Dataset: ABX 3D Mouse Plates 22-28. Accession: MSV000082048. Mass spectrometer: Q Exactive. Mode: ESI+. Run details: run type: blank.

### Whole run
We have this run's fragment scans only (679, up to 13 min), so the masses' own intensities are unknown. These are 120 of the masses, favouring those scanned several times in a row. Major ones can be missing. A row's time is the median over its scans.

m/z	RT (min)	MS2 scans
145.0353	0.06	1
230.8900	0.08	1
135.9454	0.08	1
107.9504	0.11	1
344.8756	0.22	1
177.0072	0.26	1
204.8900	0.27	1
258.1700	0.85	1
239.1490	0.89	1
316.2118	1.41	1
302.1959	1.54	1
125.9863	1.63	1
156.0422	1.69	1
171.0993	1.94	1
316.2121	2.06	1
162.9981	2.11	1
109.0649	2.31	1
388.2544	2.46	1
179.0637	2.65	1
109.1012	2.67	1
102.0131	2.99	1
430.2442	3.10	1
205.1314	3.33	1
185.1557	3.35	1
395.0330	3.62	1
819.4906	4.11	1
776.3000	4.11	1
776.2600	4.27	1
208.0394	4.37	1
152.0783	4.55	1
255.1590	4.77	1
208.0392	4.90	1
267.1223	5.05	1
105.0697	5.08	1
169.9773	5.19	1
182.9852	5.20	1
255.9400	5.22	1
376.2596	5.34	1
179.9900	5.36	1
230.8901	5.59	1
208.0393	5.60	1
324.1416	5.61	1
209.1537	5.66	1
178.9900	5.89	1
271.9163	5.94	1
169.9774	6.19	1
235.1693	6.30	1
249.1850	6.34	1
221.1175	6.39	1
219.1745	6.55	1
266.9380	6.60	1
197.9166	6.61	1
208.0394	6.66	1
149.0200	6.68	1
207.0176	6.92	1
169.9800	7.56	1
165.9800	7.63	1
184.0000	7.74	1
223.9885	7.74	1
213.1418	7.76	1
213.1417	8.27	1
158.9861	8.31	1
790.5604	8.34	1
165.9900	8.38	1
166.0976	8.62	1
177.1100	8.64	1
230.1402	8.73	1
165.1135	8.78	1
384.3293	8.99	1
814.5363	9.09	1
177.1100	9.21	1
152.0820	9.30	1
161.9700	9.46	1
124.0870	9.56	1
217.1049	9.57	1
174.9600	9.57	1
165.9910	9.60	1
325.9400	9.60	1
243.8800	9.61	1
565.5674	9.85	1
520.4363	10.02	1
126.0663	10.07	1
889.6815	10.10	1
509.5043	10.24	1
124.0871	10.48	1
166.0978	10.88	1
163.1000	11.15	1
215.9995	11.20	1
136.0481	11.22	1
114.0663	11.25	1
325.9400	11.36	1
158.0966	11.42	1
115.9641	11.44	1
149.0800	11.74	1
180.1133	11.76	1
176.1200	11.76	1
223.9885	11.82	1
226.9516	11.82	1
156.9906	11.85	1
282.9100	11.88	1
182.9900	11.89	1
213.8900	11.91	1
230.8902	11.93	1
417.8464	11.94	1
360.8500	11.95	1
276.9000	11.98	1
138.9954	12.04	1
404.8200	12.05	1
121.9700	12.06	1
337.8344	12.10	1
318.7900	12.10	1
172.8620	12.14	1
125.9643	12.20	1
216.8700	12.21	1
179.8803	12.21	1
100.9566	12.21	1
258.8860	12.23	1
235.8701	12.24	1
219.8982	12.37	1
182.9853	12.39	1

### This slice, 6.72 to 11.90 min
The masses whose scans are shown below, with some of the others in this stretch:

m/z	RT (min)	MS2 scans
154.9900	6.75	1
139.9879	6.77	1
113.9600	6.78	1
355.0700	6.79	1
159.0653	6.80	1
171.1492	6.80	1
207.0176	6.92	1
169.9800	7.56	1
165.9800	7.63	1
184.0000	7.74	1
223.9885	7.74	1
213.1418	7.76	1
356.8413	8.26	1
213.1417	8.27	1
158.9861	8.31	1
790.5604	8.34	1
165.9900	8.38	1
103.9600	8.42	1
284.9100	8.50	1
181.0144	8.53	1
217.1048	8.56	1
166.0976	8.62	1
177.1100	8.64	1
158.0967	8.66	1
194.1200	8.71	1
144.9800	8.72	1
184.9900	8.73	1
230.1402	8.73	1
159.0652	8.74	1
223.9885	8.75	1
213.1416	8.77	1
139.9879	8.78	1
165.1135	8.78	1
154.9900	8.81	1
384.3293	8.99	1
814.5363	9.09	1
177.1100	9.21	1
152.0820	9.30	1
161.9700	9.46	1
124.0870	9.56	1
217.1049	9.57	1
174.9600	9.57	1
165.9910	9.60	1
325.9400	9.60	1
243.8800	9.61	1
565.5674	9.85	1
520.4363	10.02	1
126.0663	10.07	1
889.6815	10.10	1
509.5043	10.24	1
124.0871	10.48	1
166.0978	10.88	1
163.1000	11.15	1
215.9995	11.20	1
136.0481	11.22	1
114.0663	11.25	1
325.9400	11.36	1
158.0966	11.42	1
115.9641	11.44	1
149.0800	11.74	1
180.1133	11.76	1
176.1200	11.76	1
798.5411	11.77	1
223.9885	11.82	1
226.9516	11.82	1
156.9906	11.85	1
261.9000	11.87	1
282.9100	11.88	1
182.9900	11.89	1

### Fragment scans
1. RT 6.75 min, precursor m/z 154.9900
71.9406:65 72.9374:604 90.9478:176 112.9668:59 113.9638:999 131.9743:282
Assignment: Reads as inorganic or metal-containing ion. Estimated probability 0.80.

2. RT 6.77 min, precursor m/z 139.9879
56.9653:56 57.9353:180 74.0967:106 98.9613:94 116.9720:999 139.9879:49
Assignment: Reads as inorganic or metal-containing ion. This scan alone may not settle the call. Estimated probability 0.71.

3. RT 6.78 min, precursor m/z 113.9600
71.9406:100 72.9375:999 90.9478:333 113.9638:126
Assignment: Reads as inorganic or metal-containing ion. Estimated probability 0.80.

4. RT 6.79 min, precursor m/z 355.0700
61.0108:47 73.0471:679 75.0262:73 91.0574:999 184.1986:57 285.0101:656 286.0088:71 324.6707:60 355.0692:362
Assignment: Reads as siloxane background ion. Estimated probability 0.95.

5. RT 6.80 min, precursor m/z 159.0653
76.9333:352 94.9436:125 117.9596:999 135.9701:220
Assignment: Reads as inorganic or metal-containing ion. Estimated probability 0.80.

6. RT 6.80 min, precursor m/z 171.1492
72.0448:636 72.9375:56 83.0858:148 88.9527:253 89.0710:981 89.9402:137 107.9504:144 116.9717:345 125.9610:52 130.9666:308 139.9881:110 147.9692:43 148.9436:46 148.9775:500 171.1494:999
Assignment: [M+H]+ of C9H18N2O; a weak lead is 3-Cyclohexyl-1,1-dimethylurea, CN(C)C(=O)NC1CCCCC1 or something close to it.

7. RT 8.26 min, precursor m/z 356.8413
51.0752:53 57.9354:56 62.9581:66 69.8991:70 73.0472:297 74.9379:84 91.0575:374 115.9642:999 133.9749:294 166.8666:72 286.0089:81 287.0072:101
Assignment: Reads as inorganic or metal-containing ion. Estimated probability 0.80.

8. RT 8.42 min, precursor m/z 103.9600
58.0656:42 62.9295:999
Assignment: Reads as inorganic or metal-containing ion. Estimated probability 0.80.

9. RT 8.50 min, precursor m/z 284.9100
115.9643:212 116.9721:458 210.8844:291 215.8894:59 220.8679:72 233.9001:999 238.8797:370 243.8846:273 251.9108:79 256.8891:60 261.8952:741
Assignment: Reads as inorganic or metal-containing ion. Estimated probability 0.80.

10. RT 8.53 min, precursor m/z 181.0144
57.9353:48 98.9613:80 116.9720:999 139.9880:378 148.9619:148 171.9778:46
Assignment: Reads as inorganic or metal-containing ion. Estimated probability 0.80.

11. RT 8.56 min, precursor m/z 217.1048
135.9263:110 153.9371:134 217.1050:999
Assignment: Reads as inorganic or metal-containing ion. This scan alone may not settle the call. Estimated probability 0.77.

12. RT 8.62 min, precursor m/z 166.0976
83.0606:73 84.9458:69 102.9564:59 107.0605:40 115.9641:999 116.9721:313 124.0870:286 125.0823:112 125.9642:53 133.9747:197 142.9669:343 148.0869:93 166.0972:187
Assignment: Tentative composition C8H12N3O+. This scan alone may not settle the call. Some main peaks are unassigned, so the spectrum may be mixed.

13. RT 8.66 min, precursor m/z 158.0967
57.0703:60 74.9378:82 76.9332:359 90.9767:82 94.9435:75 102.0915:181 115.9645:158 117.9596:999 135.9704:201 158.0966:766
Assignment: Reads as inorganic or metal-containing ion. Estimated probability 0.80.

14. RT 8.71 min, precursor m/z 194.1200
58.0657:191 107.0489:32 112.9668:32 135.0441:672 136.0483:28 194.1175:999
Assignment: Likely formula C11H15NO2 ([M+H]+, ion C11H16NO2+). Estimated probability 0.87.
Peaks:
m/z 58.0657 C3H8N+
m/z 107.0489 C7H7O+ (loss of C4H9NO)
m/z 135.0441 C8H7O2+ (loss of C3H9N)
m/z 194.1175 precursor
Candidates for C11H15NO2 [M+H]+, with the chance of each:
Butyl 4-aminobenzoate, CCCCOC(=O)c1ccc(N)cc1 (0.36)
pentyl pyridine-4-carboxylate, CCCCCOC(=O)c1ccncc1 (0.04)
none of these (0.60)

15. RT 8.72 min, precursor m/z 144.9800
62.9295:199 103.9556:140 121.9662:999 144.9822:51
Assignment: Reads as inorganic or metal-containing ion. This scan alone may not settle the call. Estimated probability 0.76.

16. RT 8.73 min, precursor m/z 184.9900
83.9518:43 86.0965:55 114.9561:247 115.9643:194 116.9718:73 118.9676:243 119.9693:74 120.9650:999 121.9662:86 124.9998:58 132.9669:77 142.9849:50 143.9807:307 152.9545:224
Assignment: Reads as inorganic or metal-containing ion. Estimated probability 0.80.

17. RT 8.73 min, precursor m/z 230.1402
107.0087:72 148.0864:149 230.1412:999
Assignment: Likely formula C12H15N5 ([M+H]+, ion C12H16N5+). This scan alone may not settle the call. Estimated probability 0.86.
Peaks:
m/z 148.0864 C8H10N3+ (loss of C4H6N2)
m/z 230.1412 precursor
Candidates for C12H15N5 [M+H]+, with the chance of each:
Cc1cc(C)nc(Cc2nc(C)nc(C)n2)n1 (0.20)
Cc1ncnc(C)c1-c1ncn2c1CC(N)C2 (0.04)
CNc1cccc(Nc2nc(C)nc(C)n2)c1 (0.03)
none of these (0.73)

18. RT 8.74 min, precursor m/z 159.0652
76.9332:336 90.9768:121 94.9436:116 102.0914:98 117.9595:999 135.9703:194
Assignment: Reads as inorganic or metal-containing ion. Estimated probability 0.80.

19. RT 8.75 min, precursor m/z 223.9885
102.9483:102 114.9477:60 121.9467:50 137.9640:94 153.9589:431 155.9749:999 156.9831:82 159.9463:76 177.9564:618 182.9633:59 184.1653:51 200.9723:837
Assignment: Reads as inorganic or metal-containing ion. Estimated probability 0.80.

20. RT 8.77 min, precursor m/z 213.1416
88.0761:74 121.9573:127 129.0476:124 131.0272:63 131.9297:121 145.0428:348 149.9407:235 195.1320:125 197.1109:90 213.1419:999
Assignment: Losses from the precursor: H2O to 195.1320. Formula: undetermined. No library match.

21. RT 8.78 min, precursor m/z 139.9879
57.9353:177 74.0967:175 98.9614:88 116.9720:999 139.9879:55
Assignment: Reads as inorganic or metal-containing ion. This scan alone may not settle the call. Estimated probability 0.73.

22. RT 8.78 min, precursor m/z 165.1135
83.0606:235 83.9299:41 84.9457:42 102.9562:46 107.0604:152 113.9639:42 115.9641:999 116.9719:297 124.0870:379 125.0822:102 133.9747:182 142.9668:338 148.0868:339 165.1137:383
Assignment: Tentative composition C8H13N4+. Some main peaks are unassigned, so the spectrum may be mixed.

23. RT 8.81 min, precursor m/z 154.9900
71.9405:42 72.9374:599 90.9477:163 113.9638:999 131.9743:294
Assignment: Reads as inorganic or metal-containing ion. Estimated probability 0.80.

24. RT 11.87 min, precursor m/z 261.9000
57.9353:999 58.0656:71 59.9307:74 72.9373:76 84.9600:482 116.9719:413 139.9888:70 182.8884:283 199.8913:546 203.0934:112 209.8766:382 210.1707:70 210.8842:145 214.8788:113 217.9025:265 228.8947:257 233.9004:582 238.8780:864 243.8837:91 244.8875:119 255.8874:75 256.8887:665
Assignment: Reads as inorganic or metal-containing ion. Estimated probability 0.80.

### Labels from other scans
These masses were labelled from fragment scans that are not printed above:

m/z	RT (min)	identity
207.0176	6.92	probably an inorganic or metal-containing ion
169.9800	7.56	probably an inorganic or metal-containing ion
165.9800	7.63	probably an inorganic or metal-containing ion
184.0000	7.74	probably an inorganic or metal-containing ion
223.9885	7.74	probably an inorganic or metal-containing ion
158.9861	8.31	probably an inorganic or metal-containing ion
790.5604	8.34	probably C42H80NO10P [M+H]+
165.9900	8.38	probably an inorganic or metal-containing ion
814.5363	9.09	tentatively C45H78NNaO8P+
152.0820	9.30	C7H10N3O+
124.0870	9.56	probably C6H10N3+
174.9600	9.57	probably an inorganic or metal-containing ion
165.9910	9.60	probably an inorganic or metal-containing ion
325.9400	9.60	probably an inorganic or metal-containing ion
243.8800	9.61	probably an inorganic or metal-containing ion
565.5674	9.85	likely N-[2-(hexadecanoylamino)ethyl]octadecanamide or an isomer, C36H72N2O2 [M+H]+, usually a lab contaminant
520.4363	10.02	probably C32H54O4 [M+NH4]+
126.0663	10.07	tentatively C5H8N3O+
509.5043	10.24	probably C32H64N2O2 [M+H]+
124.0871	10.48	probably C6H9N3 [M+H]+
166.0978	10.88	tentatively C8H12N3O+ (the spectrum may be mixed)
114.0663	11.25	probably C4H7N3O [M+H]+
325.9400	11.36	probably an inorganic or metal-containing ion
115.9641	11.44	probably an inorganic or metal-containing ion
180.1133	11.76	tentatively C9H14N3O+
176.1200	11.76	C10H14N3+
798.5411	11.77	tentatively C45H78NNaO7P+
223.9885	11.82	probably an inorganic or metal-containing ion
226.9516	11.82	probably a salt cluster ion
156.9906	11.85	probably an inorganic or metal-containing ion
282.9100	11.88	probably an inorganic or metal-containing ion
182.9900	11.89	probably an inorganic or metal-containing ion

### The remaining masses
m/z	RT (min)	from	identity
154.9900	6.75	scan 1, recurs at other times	probably an inorganic or metal-containing ion (perhaps background, or a peak's tail)
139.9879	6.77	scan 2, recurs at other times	probably an inorganic or metal-containing ion (perhaps background, or a peak's tail)
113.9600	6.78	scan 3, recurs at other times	probably an inorganic or metal-containing ion (perhaps background, or a peak's tail)
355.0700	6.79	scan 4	probably a siloxane background ion
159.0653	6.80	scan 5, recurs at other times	probably an inorganic or metal-containing ion (perhaps background, or a peak's tail)
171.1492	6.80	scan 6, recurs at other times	tentatively 3-Cyclohexyl-1,1-dimethylurea or an isomer, C9H18N2O [M+H]+ (perhaps background, or a peak's tail)
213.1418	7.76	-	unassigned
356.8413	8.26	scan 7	probably an inorganic or metal-containing ion
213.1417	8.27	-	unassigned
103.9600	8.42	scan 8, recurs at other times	probably an inorganic or metal-containing ion (perhaps background, or a peak's tail)
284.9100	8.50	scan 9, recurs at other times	probably an inorganic or metal-containing ion (perhaps background, or a peak's tail)
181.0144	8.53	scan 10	probably an inorganic or metal-containing ion
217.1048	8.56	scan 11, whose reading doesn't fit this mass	unassigned
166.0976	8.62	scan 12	tentatively C8H12N3O+ (the spectrum may be mixed)
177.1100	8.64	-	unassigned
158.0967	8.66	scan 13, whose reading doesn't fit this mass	unassigned
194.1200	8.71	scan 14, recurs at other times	probably C11H15NO2 [M+H]+ (perhaps background, or a peak's tail)
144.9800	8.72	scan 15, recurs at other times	probably an inorganic or metal-containing ion (perhaps background, or a peak's tail)
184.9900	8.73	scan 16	probably an inorganic or metal-containing ion
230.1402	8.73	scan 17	probably C12H15N5 [M+H]+
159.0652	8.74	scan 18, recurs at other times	probably an inorganic or metal-containing ion (perhaps background, or a peak's tail)
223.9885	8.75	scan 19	probably an inorganic or metal-containing ion
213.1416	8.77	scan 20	unassigned
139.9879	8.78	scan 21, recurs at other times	probably an inorganic or metal-containing ion (perhaps background, or a peak's tail)
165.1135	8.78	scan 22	tentatively C8H13N4+ (the spectrum may be mixed)
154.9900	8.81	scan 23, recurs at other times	probably an inorganic or metal-containing ion (perhaps background, or a peak's tail)
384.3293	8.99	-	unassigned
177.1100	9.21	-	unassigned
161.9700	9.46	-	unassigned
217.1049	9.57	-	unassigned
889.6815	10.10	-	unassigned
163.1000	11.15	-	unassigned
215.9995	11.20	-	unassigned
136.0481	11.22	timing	probably [M+Na]+ of the molecule that gives 114.0663 (C4H7N3O)
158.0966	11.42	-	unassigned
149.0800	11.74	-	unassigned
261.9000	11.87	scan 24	probably an inorganic or metal-containing ion

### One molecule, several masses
- At 11.25 min, 2 masses probably come from one molecule, C4H7N3O: 114.0663 [M+H]+ and 136.0481 [M+Na]+.